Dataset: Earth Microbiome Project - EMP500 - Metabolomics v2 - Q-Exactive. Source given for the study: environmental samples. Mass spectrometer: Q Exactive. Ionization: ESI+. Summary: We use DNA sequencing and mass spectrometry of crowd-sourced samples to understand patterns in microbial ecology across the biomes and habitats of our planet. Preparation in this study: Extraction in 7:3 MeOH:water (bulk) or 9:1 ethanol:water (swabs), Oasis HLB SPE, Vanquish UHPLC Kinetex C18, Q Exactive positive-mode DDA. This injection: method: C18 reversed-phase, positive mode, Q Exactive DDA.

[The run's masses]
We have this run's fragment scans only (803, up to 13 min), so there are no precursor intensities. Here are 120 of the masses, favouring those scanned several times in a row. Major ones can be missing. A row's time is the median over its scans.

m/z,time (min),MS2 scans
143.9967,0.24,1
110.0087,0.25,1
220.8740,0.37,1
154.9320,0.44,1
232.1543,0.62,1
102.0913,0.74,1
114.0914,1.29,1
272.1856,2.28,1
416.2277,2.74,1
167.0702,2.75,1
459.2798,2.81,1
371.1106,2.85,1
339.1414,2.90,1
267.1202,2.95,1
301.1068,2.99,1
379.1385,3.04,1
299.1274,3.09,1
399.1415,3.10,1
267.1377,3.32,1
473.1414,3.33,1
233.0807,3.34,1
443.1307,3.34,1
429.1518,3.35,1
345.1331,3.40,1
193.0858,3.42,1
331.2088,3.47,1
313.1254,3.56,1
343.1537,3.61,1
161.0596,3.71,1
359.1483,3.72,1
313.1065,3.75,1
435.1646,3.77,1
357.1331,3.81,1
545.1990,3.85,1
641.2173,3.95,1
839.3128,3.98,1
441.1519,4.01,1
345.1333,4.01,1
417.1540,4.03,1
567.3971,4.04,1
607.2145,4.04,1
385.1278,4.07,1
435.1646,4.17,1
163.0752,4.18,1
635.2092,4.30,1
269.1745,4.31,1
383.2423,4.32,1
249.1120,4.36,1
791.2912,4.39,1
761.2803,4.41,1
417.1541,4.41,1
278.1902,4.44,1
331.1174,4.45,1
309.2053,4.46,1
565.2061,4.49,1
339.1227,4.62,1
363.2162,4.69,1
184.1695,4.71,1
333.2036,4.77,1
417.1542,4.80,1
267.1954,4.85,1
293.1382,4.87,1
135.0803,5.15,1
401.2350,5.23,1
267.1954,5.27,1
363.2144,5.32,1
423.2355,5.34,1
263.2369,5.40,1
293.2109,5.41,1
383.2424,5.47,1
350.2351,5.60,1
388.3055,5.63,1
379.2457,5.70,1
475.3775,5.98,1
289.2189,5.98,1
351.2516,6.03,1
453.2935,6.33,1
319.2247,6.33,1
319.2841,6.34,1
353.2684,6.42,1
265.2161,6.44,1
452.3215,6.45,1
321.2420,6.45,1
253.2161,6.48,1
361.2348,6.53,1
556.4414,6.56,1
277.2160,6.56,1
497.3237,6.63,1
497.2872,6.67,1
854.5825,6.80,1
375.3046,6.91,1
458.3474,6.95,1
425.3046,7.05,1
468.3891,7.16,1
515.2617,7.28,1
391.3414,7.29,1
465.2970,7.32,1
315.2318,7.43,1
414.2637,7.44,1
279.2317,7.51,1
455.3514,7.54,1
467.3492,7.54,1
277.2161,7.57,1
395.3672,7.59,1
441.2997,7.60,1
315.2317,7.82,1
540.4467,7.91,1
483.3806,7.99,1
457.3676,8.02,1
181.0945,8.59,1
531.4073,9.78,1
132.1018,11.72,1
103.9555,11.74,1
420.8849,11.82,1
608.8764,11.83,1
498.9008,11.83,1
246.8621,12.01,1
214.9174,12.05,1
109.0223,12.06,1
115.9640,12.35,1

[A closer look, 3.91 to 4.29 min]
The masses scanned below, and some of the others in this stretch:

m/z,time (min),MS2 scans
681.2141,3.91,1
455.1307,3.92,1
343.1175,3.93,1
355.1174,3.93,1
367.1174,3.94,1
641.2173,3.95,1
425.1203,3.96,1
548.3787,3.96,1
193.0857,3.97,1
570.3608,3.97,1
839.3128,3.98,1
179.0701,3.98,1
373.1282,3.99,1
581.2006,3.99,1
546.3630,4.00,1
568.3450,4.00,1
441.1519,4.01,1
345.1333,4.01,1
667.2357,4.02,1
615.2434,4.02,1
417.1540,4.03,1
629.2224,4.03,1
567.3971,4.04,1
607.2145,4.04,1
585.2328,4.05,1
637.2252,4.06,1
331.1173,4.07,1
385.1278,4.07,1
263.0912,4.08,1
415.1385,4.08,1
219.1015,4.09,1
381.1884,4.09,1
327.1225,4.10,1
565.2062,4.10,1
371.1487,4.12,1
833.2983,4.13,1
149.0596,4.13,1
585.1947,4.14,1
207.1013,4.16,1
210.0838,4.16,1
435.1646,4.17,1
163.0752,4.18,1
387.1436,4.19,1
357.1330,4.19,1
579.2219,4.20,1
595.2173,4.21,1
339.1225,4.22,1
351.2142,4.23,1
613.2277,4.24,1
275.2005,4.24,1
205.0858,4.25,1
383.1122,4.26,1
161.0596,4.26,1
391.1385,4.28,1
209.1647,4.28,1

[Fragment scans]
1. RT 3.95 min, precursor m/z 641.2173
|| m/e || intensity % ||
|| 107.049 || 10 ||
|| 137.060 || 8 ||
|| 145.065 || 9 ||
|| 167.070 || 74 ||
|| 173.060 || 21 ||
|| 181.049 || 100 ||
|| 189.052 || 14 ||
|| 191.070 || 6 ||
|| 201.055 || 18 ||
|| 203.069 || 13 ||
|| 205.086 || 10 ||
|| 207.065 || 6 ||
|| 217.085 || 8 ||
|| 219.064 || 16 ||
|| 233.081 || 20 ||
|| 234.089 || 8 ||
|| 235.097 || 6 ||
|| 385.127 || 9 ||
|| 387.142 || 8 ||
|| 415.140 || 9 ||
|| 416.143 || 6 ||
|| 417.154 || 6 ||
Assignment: Small ions: 167.070 C9H11O3+, 137.060 C8H9O2+, 107.049 C7H7O+. No confident formula. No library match.

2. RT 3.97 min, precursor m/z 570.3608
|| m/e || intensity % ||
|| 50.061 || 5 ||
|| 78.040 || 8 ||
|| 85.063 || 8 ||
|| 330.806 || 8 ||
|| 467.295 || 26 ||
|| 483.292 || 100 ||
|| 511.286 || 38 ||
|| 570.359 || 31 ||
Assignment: C28H53NNaO9+; most likely C28H53NO9 as [M+Na]+. No structure assigned. This ion alone may not settle the call. (p = 0.90).
Peaks: 483.292 C24H44NaO8+ (C4H9NO lost) | 570.359 precursor

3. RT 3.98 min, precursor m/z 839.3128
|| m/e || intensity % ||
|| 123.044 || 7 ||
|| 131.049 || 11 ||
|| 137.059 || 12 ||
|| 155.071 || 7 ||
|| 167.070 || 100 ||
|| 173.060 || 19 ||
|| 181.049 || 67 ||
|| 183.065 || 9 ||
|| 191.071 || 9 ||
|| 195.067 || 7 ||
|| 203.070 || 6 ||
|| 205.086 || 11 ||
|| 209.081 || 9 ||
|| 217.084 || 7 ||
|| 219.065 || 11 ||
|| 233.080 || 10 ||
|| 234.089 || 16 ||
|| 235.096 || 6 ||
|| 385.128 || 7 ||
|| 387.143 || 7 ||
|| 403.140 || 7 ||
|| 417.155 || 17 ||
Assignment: C43H51O17+; most likely C43H50O17 as [M+H]+. No structure assigned. (p = 0.89).
Peaks: 123.044 C7H7O2+ | 131.049 C9H7O+ | 137.059 C8H9O2+ | 155.071 C8H11O3+ | 167.070 C9H11O3+ | 173.060 C11H9O2+ | 181.049 C9H9O4+ | 183.065 C9H11O4+ | 191.071 C11H11O3+ | 203.070 C12H11O3+ | 205.086 C12H13O3+ | 209.081 C11H13O4+ | 219.065 C12H11O4+ | 234.089 C13H14O4+• | 235.096 C13H15O4+ | 385.128 C21H21O7+ | 387.143 C21H23O7+ | 417.155 C22H25O8+
Structure candidates for C43H50O17 [M+H]+, most likely first: COc1cc(C(O)C(CO)Oc2c(OC)cc(C3OCC4C(c5cc(OC)c(OC(CO)C(=O)c6cc(OC)c(O)c(OC)c6)c(OC)c5)OCC34)cc2OC)ccc1O (in silico) (0.07) | COc1cc(C(=O)C(CO)Oc2c(OC)cc(C(O)C(CO)Oc3c(OC)cc(C4OCC5C(c6cc(OC)c(O)c(OC)c6)OCC45)cc3OC)cc2OC)ccc1O (in silico) (0.03) | other (0.90)

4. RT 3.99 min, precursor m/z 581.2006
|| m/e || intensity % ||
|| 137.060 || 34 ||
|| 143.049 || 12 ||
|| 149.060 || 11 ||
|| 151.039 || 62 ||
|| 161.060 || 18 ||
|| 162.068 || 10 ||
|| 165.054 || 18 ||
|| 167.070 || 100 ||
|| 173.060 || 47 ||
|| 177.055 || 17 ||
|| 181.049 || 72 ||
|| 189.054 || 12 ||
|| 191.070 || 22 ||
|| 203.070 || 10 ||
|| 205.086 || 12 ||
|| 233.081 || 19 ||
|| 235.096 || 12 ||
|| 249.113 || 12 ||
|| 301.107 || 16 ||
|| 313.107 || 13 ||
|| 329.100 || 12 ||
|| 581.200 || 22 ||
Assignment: Small ions: 167.070 C9H11O3+, 137.060 C8H9O2+. Tentative formulas, best first: C31H33O11+, score 0.36. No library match.

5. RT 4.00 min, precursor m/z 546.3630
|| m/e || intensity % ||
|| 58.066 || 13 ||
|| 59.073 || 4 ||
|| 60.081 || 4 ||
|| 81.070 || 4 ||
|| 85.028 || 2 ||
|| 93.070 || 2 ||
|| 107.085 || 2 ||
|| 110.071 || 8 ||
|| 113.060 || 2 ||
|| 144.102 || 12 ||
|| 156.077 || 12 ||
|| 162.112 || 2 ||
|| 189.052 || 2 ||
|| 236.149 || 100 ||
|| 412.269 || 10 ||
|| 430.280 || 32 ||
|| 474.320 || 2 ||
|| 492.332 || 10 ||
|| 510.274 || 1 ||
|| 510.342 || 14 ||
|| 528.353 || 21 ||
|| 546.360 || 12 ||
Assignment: Best ion formula, uncertain: C28H52NO9+. (p = 0.51).
Peaks: 58.066 C3H8N+ | 60.081 C3H10N+ | 144.102 C7H14NO2+ | 236.149 C10H22NO5+ | 412.269 C22H38NO6+ | 430.280 C22H40NO7+ | 492.332 C28H46NO6+ (3 H2O lost) | 510.342 C28H48NO7+ (2 H2O lost) | 528.353 C28H50NO8+ (H2O lost) | 546.360 precursor

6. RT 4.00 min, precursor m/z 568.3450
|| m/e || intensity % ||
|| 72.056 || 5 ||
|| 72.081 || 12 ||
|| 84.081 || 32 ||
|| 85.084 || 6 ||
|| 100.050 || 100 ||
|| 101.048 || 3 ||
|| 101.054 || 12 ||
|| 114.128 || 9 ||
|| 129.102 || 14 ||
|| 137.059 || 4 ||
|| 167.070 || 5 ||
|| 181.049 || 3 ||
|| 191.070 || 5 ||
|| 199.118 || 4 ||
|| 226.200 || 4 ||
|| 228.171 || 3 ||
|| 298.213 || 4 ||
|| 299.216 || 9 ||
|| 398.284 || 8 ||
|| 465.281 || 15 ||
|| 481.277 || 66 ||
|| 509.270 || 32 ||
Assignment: Small ions: 129.102 C6H13N2O+, 114.128 C7H16N+, 100.050 C3H6N3O+, 84.081 C5H10N+, 72.081 C4H10N+. Commonly read as 84.081 (lysine or pipecolate immonium), though other structures fit. No confident formula. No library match.

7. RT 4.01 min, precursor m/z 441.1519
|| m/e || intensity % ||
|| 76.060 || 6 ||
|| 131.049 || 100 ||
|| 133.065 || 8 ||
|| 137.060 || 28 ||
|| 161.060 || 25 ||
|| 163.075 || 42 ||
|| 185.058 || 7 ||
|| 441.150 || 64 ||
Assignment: C22H26NaO8+; most likely C22H26O8 as [M+Na]+. No structure assigned. (p = 0.79).
Peaks: 131.049 C9H7O+ | 133.065 C9H9O+ | 137.060 C8H9O2+ | 161.060 C10H9O2+ | 163.075 C10H11O2+ | 185.058 C10H10NaO2+ | 441.150 precursor

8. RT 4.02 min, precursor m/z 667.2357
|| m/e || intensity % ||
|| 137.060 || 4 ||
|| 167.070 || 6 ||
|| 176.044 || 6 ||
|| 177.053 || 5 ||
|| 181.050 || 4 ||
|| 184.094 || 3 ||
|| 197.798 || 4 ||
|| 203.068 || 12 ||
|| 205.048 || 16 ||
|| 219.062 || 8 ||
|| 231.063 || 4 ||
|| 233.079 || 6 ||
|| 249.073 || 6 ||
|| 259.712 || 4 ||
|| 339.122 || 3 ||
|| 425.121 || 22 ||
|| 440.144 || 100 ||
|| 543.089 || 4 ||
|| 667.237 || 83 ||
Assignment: [M+Na]+ of C33H40O13; a weak lead is COc1cc(C(O)C(CO)Oc2c(OC)cc(C3OCC4C(c5cc(OC)c(O)c(OC)c5)OCC34)cc2OC)cc(OC)c1O or something close to it. (p = 0.52). Likely class: Furanoid lignans.
Peaks: 137.060 C8H9O2+ | 167.070 C9H11O3+ | 177.053 C8H10NaO3+ | 203.068 C10H12NaO3+ | 205.048 C9H10NaO4+ | 219.062 C10H12NaO4+ | 231.063 C11H12NaO4+ | 233.079 C11H14NaO4+ | 249.073 C11H14NaO5+ | 425.121 C21H22NaO8+ | 440.144 C22H25NaO8+• | 667.237 precursor
Structure candidates for C33H40O13 [M+Na]+, most likely first: COc1cc(C(O)C(CO)Oc2c(OC)cc(C3OCC4C(c5cc(OC)c(O)c(OC)c5)OCC34)cc2OC)cc(OC)c1O (0.32) | COc1cc(C2OCC3C(c4cc(OC)c(OC(CO)C(O)c5ccc(OC)c(O)c5OC)c(OC)c4)OCC23)cc(OC)c1O (0.21) | other (0.47)

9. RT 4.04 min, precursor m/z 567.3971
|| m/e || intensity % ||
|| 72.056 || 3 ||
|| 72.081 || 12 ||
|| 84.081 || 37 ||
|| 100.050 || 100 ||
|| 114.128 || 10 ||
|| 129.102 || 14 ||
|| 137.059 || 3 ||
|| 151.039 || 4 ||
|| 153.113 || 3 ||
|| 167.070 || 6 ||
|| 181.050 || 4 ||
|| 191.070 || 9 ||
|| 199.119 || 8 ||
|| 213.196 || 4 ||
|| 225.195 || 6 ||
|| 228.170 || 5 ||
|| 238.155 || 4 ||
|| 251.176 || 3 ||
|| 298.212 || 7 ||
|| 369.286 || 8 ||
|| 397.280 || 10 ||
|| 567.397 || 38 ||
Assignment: Small ions: 129.102 C6H13N2O+, 114.128 C7H16N+, 100.050 C3H6N3O+, 84.081 C5H10N+, 72.081 C4H10N+. Commonly read as 84.081 (lysine or pipecolate immonium), though other structures fit. No confident formula. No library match.

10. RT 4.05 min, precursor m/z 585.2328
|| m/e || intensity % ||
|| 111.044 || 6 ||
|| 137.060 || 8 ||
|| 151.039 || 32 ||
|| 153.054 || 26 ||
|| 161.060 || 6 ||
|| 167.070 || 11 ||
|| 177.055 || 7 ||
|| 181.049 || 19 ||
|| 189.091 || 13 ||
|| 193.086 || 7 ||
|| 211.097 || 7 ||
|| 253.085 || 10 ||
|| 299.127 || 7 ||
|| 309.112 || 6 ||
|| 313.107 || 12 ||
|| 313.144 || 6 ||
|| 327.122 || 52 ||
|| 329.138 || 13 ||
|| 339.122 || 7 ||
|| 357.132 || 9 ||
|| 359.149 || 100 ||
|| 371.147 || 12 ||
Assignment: C31H37O11+; most likely C31H36O11 as [M+H]+. No structure assigned. (p = 0.84).
Peaks: 111.044 C6H7O2+ | 137.060 C8H9O2+ | 151.039 C8H7O3+ | 153.054 C8H9O3+ | 161.060 C10H9O2+ | 167.070 C9H11O3+ | 177.055 C10H9O3+ | 181.049 C9H9O4+ | 189.091 C12H13O2+ | 193.086 C11H13O3+ | 211.097 C11H15O4+ | 253.085 C16H13O3+ | 299.127 C18H19O4+ | 309.112 C19H17O4+ | 313.107 C18H17O5+ | 313.144 C19H21O4+ | 327.122 C19H19O5+ | 329.138 C19H21O5+ | 339.122 C20H19O5+ | 357.132 C20H21O6+ | 359.149 C20H23O6+
Structure candidates for C31H36O11 [M+H]+, most likely first: COc1cc(C(=O)C(CO)Oc2c(OC)cc(C3Oc4c(OC)cc(CCCO)cc4C3CO)cc2OC)ccc1O (in silico) (0.17) | COC1=CC2(C=C(OC)C1=O)C(CO)C(c1ccc(O)c(OC)c1)OC2C(CO)Oc1ccc(C=CCO)cc1OC (0.03) | other (0.80)

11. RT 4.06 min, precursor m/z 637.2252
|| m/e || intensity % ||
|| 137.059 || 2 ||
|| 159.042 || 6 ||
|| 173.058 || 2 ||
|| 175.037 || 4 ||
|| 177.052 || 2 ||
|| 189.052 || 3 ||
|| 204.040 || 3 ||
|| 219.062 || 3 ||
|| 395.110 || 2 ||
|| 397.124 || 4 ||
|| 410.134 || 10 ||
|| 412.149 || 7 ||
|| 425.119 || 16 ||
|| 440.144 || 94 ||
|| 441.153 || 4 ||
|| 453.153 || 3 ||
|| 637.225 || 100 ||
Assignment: [M+Na]+ of C32H38O12; a weak lead is COc1ccc(C(O)C(CO)Oc2c(OC)cc(C3OCC4C(c5cc(OC)c(O)c(OC)c5)OCC34)cc2OC)cc1O or something close to it. (p = 0.52). Likely class: Furanoid lignans.
Peaks: 159.042 C8H8NaO2+ | 175.037 C8H8NaO3+ | 410.134 C21H23NaO7+• | 440.144 C22H25NaO8+• | 441.153 C22H26NaO8+ | 637.225 precursor

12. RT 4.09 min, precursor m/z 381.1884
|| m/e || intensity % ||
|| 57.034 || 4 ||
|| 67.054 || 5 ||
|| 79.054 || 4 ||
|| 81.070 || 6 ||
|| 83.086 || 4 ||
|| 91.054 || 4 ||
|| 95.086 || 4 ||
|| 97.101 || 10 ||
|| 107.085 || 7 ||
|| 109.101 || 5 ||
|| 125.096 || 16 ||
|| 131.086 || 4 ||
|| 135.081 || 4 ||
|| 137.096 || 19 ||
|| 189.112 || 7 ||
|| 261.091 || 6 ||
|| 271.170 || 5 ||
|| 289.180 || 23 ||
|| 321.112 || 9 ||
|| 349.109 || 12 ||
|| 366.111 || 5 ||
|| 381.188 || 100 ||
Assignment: Best ion formula, uncertain: C18H30NaO7+. This ion alone may not settle the call. (p = 0.71).
Peaks: 57.034 C3H5O+ | 67.054 C5H7+ | 79.054 C6H7+ | 81.070 C6H9+ | 83.086 C6H11+ | 91.054 C7H7+ | 95.086 C7H11+ | 97.101 C7H13+ | 107.085 C8H11+ | 109.101 C8H13+ | 125.096 C8H13O+ | 131.086 C10H11+ | 135.081 C9H11O+ | 137.096 C9H13O+ | 189.112 C9H17O4+ | 289.180 C18H25O3+ | 381.188 precursor

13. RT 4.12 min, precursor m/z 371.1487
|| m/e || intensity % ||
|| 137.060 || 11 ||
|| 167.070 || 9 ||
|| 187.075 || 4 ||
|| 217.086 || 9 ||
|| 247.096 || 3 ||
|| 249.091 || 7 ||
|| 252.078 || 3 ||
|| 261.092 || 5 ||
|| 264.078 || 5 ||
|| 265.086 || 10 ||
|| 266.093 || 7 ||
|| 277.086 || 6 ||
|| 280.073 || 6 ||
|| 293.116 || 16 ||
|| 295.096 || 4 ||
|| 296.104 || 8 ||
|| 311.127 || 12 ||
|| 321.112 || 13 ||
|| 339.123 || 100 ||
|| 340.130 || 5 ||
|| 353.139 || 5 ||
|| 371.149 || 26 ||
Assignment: The ion is C21H23O6+. (p = 0.99).
Peaks: 137.060 C8H9O2+ | 167.070 C9H11O3+ | 187.075 C12H11O2+ | 217.086 C13H13O3+ | 249.091 C17H13O2+ | 261.092 C18H13O2+ | 265.086 C17H13O3+ | 277.086 C18H13O3+ | 293.116 C19H17O3+ (C2H6O3 lost) | 295.096 C18H15O4+ (C3H8O2 lost) | 311.127 C19H19O4+ (C2H4O2 lost) | 321.112 C20H17O4+ | 339.123 C20H19O5+ (CH4O lost) | 353.139 C21H21O5+ (H2O lost) | 371.149 precursor

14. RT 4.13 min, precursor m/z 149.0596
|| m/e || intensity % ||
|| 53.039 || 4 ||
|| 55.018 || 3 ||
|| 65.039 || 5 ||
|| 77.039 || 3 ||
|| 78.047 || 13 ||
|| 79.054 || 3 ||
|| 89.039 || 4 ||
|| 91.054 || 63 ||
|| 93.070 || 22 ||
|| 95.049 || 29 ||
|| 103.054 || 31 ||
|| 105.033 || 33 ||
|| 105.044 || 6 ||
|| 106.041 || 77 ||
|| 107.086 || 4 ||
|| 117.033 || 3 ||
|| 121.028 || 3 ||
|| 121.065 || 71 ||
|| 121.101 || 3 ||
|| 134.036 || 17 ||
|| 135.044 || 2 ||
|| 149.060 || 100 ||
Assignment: The ion is C9H9O2+. (p = 1.00).
Peaks: 53.039 C4H5+ (C5H4O2 lost) | 65.039 C5H5+ (C4H4O2 lost) | 78.047 C6H6+• | 89.039 C7H5+ (C2H4O2 lost) | 91.054 C7H7+ (C2H2O2 lost) | 93.070 C7H9+ (C2O2 lost) | 95.049 C6H7O+ (C3H2O lost) | 103.054 C8H7+ (CH2O2 lost) | 105.033 C7H5O+ (C2H4O lost) | 106.041 C7H6O+• | 117.033 C8H5O+ (CH4O lost) | 121.028 C7H5O2+ (C2H4 lost) | 121.065 C8H9O+ (CO lost) | 134.036 C8H6O2+• | 149.060 precursor

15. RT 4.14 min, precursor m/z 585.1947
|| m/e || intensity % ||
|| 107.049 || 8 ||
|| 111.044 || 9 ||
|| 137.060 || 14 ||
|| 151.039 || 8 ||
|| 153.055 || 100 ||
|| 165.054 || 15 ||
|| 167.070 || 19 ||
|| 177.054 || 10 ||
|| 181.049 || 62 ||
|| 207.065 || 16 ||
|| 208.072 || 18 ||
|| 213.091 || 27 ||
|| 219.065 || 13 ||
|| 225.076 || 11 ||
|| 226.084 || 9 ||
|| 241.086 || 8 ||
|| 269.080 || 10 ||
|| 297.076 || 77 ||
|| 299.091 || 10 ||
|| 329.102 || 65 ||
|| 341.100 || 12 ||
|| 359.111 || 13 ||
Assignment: Small ions: 153.055 C8H9O3+, 137.060 C8H9O2+, 111.044 C6H7O2+, 107.049 C7H7O+. No confident formula. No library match.

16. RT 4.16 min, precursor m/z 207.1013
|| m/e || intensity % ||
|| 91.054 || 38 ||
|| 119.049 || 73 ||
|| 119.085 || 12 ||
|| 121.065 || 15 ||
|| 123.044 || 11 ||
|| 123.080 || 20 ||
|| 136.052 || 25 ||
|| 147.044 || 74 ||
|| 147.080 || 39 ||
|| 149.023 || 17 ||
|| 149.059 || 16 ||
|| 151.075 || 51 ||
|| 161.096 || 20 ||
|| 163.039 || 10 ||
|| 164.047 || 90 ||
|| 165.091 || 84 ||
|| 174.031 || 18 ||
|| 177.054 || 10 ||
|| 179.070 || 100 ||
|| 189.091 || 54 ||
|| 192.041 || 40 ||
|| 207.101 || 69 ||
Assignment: The ion is C12H15O3+. (p = 0.99).
Peaks: 91.054 C7H7+ | 119.049 C8H7O+ (C4H8O2 lost) | 119.085 C9H11+ (C3H4O3 lost) | 121.065 C8H9O+ (C4H6O2 lost) | 123.044 C7H7O2+ (C5H8O lost) | 123.080 C8H11O+ (C4H4O2 lost) | 136.052 C8H8O2+• | 147.044 C9H7O2+ (C3H8O lost) | 147.080 C10H11O+ (C2H4O2 lost) | 149.023 C8H5O3+ (C4H10 lost) | 149.059 C9H9O2+ (C3H6O lost) | 151.075 C9H11O2+ (C3H4O lost) | 161.096 C11H13O+ (CH2O2 lost) | 163.039 C9H7O3+ (C3H8 lost) | 164.047 C9H8O3+• | 165.091 C10H13O2+ (C2H2O lost) | 177.054 C10H9O3+ (C2H6 lost) | 179.070 C10H11O3+ (C2H4 lost) | 189.091 C12H13O2+ (H2O lost) | 207.101 precursor

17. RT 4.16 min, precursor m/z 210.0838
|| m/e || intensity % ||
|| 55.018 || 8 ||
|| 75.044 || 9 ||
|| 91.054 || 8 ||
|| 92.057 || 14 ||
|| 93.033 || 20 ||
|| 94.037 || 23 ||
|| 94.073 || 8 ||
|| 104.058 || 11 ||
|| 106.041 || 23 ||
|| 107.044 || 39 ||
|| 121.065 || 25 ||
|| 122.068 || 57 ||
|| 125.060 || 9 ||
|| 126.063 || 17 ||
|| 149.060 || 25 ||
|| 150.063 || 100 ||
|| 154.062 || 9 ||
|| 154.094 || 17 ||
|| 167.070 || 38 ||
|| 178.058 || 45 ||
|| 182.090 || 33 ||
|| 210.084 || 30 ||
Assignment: The ion is C11H13O4+. What was isolated is the M+1 isotope of that ion.

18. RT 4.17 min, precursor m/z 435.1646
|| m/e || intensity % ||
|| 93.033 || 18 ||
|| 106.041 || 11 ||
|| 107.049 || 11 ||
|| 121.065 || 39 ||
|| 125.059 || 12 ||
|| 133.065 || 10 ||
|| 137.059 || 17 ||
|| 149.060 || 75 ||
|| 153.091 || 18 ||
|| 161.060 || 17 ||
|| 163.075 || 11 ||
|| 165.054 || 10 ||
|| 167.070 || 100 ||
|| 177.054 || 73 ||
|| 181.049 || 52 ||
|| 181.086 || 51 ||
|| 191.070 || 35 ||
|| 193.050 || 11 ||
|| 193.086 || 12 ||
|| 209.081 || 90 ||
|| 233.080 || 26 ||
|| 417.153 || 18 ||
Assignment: C22H27O9+; most likely C22H26O9 as [M+H]+. No structure assigned. (p = 0.77).
Peaks: 93.033 C6H5O+ | 106.041 C7H6O+• | 107.049 C7H7O+ | 121.065 C8H9O+ | 125.059 C7H9O2+ | 133.065 C9H9O+ | 137.059 C8H9O2+ | 149.060 C9H9O2+ | 153.091 C9H13O2+ | 161.060 C10H9O2+ | 163.075 C10H11O2+ | 165.054 C9H9O3+ | 167.070 C9H11O3+ | 177.054 C10H9O3+ | 181.049 C9H9O4+ | 181.086 C10H13O3+ | 191.070 C11H11O3+ | 193.050 C10H9O4+ | 193.086 C11H13O3+ | 209.081 C11H13O4+ | 233.080 C13H13O4+

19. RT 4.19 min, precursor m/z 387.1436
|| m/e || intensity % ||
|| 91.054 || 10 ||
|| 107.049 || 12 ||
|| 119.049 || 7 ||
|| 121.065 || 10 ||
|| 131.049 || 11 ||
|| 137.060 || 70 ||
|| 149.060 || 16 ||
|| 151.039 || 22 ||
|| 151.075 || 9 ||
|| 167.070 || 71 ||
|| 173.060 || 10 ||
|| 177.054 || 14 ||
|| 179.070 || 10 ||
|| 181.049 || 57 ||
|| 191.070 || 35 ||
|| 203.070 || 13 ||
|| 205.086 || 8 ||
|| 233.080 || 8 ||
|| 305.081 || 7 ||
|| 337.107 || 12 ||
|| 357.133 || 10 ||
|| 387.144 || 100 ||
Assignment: The ion is C21H23O7+. (p = 1.00).
Peaks: 91.054 C7H7+ | 107.049 C7H7O+ | 119.049 C8H7O+ | 121.065 C8H9O+ | 131.049 C9H7O+ | 137.060 C8H9O2+ | 149.060 C9H9O2+ | 151.039 C8H7O3+ | 151.075 C9H11O2+ | 167.070 C9H11O3+ | 173.060 C11H9O2+ | 177.054 C10H9O3+ | 179.070 C10H11O3+ | 181.049 C9H9O4+ | 191.070 C11H11O3+ | 203.070 C12H11O3+ | 205.086 C12H13O3+ | 233.080 C13H13O4+ | 305.081 C19H13O4+ | 337.107 C20H17O5+ | 357.133 C20H21O6+ (CH2O lost) | 387.144 precursor

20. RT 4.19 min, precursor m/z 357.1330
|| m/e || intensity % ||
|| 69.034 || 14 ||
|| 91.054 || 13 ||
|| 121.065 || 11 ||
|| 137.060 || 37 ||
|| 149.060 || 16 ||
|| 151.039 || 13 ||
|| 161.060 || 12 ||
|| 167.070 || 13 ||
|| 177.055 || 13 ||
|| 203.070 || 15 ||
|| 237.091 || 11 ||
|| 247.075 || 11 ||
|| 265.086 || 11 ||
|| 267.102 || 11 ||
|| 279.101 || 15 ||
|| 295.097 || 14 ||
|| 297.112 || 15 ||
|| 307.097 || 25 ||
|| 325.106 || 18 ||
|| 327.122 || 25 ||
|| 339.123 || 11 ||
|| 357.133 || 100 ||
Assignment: The ion is C20H21O6+. (p = 1.00).
Peaks: 69.034 C4H5O+ | 91.054 C7H7+ | 121.065 C8H9O+ | 137.060 C8H9O2+ | 149.060 C9H9O2+ | 151.039 C8H7O3+ | 161.060 C10H9O2+ | 167.070 C9H11O3+ | 177.055 C10H9O3+ | 203.070 C12H11O3+ | 237.091 C16H13O2+ | 247.075 C17H11O2+ | 265.086 C17H13O3+ (C3H8O3 lost) | 267.102 C17H15O3+ (C3H6O3 lost) | 279.101 C18H15O3+ (C2H6O3 lost) | 295.097 C18H15O4+ (C2H6O2 lost) | 297.112 C18H17O4+ (C2H4O2 lost) | 307.097 C19H15O4+ | 325.106 C19H17O5+ (CH4O lost) | 327.122 C19H19O5+ (CH2O lost) | 339.123 C20H19O5+ (H2O lost) | 357.133 precursor

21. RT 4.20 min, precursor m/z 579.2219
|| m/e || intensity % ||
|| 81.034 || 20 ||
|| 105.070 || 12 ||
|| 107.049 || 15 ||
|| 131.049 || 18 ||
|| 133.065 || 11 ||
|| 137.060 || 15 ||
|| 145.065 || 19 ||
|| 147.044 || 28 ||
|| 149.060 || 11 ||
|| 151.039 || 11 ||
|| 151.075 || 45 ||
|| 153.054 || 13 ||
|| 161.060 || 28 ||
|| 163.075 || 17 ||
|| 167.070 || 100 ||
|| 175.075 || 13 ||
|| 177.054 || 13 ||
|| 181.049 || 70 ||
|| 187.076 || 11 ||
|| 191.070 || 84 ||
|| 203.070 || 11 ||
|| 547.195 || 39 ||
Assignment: The ion is C32H35O10+. (p = 0.94).
Peaks: 81.034 C5H5O+ | 105.070 C8H9+ | 107.049 C7H7O+ | 131.049 C9H7O+ | 133.065 C9H9O+ | 137.060 C8H9O2+ | 145.065 C10H9O+ | 147.044 C9H7O2+ | 149.060 C9H9O2+ | 151.039 C8H7O3+ | 151.075 C9H11O2+ | 153.054 C8H9O3+ | 161.060 C10H9O2+ | 163.075 C10H11O2+ | 167.070 C9H11O3+ | 175.075 C11H11O2+ | 177.054 C10H9O3+ | 181.049 C9H9O4+ | 187.076 C12H11O2+ | 191.070 C11H11O3+ | 203.070 C12H11O3+ | 547.195 C31H31O9+ (CH4O lost)

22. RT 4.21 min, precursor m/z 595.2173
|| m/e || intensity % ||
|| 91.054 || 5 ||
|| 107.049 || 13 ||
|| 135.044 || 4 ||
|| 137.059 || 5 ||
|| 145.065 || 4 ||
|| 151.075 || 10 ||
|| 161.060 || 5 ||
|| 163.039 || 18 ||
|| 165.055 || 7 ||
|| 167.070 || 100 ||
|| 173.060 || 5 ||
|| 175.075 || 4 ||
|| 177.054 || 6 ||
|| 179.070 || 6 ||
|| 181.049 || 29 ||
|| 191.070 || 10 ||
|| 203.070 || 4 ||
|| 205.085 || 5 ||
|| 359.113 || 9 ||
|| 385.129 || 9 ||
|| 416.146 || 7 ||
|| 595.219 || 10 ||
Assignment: Best ion formula, uncertain: C32H35O11+. (p = 0.69).
Peaks: 91.054 C7H7+ | 107.049 C7H7O+ | 135.044 C8H7O2+ | 137.059 C8H9O2+ | 151.075 C9H11O2+ | 161.060 C10H9O2+ | 163.039 C9H7O3+ | 165.055 C9H9O3+ | 167.070 C9H11O3+ | 173.060 C11H9O2+ | 177.054 C10H9O3+ | 179.070 C10H11O3+ | 181.049 C9H9O4+ | 191.070 C11H11O3+ | 205.085 C12H13O3+ | 359.113 C19H19O7+ | 385.129 C21H21O7+ | 595.219 precursor

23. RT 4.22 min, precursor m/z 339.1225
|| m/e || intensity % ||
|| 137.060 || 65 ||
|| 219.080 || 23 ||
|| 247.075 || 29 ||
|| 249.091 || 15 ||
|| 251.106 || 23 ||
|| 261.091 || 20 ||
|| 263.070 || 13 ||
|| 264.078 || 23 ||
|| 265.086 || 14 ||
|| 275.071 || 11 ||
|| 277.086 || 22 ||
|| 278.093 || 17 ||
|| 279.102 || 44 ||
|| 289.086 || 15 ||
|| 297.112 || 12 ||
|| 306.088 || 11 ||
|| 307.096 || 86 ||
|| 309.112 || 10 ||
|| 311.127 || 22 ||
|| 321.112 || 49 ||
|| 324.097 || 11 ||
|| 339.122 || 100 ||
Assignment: The ion is C20H19O5+. (p = 1.00).
Peaks: 137.060 C8H9O2+ | 219.080 C16H11O+ | 247.075 C17H11O2+ (C3H8O3 lost) | 249.091 C17H13O2+ (C3H6O3 lost) | 251.106 C17H15O2+ (C3H4O3 lost) | 261.091 C18H13O2+ (C2H6O3 lost) | 263.070 C17H11O3+ (C3H8O2 lost) | 264.078 C17H12O3+• | 265.086 C17H13O3+ (C3H6O2 lost) | 275.071 C18H11O3+ | 277.086 C18H13O3+ (C2H6O2 lost) | 278.093 C18H14O3+• | 279.102 C18H15O3+ (C2H4O2 lost) | 289.086 C19H13O3+ | 297.112 C18H17O4+ (C2H2O lost) | 306.088 C19H14O4+• | 307.096 C19H15O4+ (CH4O lost) | 309.112 C19H17O4+ (CH2O lost) | 311.127 C19H19O4+ (CO lost) | 321.112 C20H17O4+ (H2O lost) | 339.122 precursor

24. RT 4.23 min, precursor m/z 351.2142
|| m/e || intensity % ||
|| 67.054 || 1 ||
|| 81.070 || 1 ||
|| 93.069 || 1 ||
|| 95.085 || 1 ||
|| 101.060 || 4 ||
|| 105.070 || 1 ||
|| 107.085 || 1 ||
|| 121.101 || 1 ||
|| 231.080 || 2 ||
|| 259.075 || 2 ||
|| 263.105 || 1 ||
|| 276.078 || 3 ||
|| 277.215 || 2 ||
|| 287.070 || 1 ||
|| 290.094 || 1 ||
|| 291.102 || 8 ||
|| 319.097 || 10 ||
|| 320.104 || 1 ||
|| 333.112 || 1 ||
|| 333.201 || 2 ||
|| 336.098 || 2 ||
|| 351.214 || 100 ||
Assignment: Best ion formula, uncertain: C18H32NaO5+. This scan alone may not settle the call.

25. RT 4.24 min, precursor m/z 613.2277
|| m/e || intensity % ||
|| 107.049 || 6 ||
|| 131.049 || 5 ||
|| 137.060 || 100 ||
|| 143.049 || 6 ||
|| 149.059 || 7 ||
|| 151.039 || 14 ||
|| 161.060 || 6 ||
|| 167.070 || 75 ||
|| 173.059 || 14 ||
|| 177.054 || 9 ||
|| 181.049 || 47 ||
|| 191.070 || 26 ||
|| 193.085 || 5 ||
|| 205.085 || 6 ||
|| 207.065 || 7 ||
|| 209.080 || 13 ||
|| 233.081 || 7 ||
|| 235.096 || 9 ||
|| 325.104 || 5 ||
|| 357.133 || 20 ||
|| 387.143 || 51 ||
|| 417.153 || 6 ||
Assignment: C32H37O12+; most likely C32H36O12 as [M+H]+. No structure assigned. (p = 0.78). Likely class: Furanoid lignans.
Peaks: 107.049 C7H7O+ | 131.049 C9H7O+ | 137.060 C8H9O2+ | 143.049 C10H7O+ | 149.059 C9H9O2+ | 151.039 C8H7O3+ | 161.060 C10H9O2+ | 167.070 C9H11O3+ | 173.059 C11H9O2+ | 177.054 C10H9O3+ | 181.049 C9H9O4+ | 191.070 C11H11O3+ | 205.085 C12H13O3+ | 207.065 C11H11O4+ | 209.080 C11H13O4+ | 233.081 C13H13O4+ | 235.096 C13H15O4+ | 357.133 C20H21O6+ | 387.143 C21H23O7+ | 417.153 C22H25O8+

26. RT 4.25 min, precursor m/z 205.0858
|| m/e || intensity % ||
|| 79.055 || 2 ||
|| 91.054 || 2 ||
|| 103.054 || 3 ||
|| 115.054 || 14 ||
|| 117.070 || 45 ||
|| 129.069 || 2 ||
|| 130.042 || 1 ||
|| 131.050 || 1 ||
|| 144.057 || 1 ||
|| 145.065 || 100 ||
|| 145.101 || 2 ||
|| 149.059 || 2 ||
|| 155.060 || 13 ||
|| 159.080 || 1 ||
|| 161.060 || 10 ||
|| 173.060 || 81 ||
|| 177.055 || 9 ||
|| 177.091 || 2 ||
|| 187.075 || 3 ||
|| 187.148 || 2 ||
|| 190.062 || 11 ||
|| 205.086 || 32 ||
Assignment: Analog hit: Sinapyl alcohol | COc1cc(C=CCO)cc(OC)c1O | [M+H-H2O]+ | delta +12.0000 | +C. Ion formula C12H13O3+. The link is tentative.
Peaks: 79.055 C6H7+ | 91.054 C7H7+ | 103.054 C8H7+ | 115.054 C9H7+ (C3H6O3 lost) | 117.070 C9H9+ (C3H4O3 lost) | 129.069 C10H9+ (C2H4O3 lost) | 131.050 C9H7O+ (C3H6O2 lost) | 145.065 C10H9O+ (C2H4O2 lost) | 149.059 C9H9O2+ (C3H4O lost) | 161.060 C10H9O2+ (C2H4O lost) | 173.060 C11H9O2+ (CH4O lost) | 177.055 C10H9O3+ (C2H4 lost) | 177.091 C11H13O2+ (CO lost) | 190.062 C11H10O3+• | 205.086 precursor

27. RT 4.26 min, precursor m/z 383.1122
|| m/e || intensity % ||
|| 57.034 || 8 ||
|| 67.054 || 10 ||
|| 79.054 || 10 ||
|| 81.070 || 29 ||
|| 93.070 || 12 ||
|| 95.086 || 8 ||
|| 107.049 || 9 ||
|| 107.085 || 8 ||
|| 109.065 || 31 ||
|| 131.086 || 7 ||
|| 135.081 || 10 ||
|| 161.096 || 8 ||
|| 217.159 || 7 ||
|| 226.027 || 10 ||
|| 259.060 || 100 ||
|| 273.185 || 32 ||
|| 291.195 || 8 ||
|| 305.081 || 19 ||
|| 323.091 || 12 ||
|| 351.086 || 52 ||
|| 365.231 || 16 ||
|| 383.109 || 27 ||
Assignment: Best ion formula, uncertain: C21H19O7+. (p = 0.77).
Peaks: 57.034 C3H5O+ | 67.054 C5H7+ | 79.054 C6H7+ | 81.070 C6H9+ | 93.070 C7H9+ | 95.086 C7H11+ | 107.049 C7H7O+ | 107.085 C8H11+ | 109.065 C7H9O+ | 131.086 C10H11+ | 135.081 C9H11O+ | 161.096 C11H13O+ | 259.060 C14H11O5+ | 305.081 C19H13O4+ (C2H6O3 lost) | 323.091 C19H15O5+ (C2H4O2 lost) | 351.086 C20H15O6+ (CH4O lost) | 383.109 precursor

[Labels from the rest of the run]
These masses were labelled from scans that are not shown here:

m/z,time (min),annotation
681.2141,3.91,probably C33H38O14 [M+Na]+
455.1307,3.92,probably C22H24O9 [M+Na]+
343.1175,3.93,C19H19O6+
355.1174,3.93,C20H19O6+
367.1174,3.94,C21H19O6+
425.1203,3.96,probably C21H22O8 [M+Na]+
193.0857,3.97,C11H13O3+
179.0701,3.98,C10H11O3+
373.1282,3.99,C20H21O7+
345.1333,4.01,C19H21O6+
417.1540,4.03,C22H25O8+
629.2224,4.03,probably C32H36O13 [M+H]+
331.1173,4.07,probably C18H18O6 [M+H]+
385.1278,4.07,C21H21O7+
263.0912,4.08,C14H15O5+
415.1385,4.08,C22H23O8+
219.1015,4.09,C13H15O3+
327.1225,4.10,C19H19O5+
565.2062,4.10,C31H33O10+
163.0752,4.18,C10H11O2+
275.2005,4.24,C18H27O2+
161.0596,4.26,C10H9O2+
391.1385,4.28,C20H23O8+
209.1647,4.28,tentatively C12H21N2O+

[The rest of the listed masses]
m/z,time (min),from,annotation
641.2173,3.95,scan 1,not assigned
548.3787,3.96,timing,probably [M+H]+ of the molecule that gives 570.3608 (C28H53NO9)
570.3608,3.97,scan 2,probably C28H53NO9 [M+Na]+
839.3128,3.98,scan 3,probably C43H50O17 [M+H]+
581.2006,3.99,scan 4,not assigned
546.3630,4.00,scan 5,tentatively C28H52NO9+
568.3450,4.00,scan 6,not assigned
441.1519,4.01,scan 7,probably C22H26O8 [M+Na]+
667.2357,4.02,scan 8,"tentatively COc1cc(C(O)C(CO)Oc2c(OC)cc(C3OCC4C(c5cc(OC)c(O)c(OC)c5)OCC34)cc2OC)cc(OC)c1O or an isomer, C33H40O13 [M+Na]+"
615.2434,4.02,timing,probably [M+H]+ of the molecule that gives 637.2252 (C32H38O12)
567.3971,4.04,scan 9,not assigned
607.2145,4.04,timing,probably [M+Na]+ of the molecule that gives 585.2328 (C31H36O11)
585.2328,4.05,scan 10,probably C31H36O11 [M+H]+
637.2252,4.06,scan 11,"tentatively COc1ccc(C(O)C(CO)Oc2c(OC)cc(C3OCC4C(c5cc(OC)c(O)c(OC)c5)OCC34)cc2OC)cc1O or an isomer, C32H38O12 [M+Na]+"
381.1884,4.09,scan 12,tentatively C18H30NaO7+
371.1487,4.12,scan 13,C21H23O6+
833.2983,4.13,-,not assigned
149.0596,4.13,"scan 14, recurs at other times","C9H9O2+ (perhaps background, or a peak's tail)"
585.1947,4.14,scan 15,not assigned
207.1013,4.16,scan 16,C12H15O3+
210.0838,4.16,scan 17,perhaps an isotope peak of C11H13O4+
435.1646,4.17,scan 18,probably C22H26O9 [M+H]+
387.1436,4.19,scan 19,C21H23O7+
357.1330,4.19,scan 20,C20H21O6+
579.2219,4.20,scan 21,C32H35O10+
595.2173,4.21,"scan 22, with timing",probably [M+H-H2O]+ of the molecule that gives 613.2277 (C32H36O12)
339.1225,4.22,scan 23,C20H19O5+
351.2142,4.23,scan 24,tentatively C18H32NaO5+
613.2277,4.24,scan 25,probably C32H36O12 [M+H]+
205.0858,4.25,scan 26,C12H13O3+
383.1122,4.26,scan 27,tentatively C21H19O7+

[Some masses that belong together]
- At 3.97 min, 2 masses probably come from one molecule, C28H53NO9: 570.3608 [M+Na]+ and 548.3787 [M+H]+.
- At 4.05 min, 2 masses probably come from one molecule, C31H36O11: 585.2328 [M+H]+ and 607.2145 [M+Na]+.
- At 4.06 min, 2 masses probably come from one molecule, tentatively COc1ccc(C(O)C(CO)Oc2c(OC)cc(C3OCC4C(c5cc(OC)c(O)c(OC)c5)OCC34)cc2OC)cc1O or an isomer (C32H38O12): 637.2252 [M+Na]+ and 615.2434 [M+H]+.
- At 4.24 min, 2 masses probably come from one molecule, C32H36O12: 613.2277 [M+H]+ and 595.2173 [M+H-H2O]+.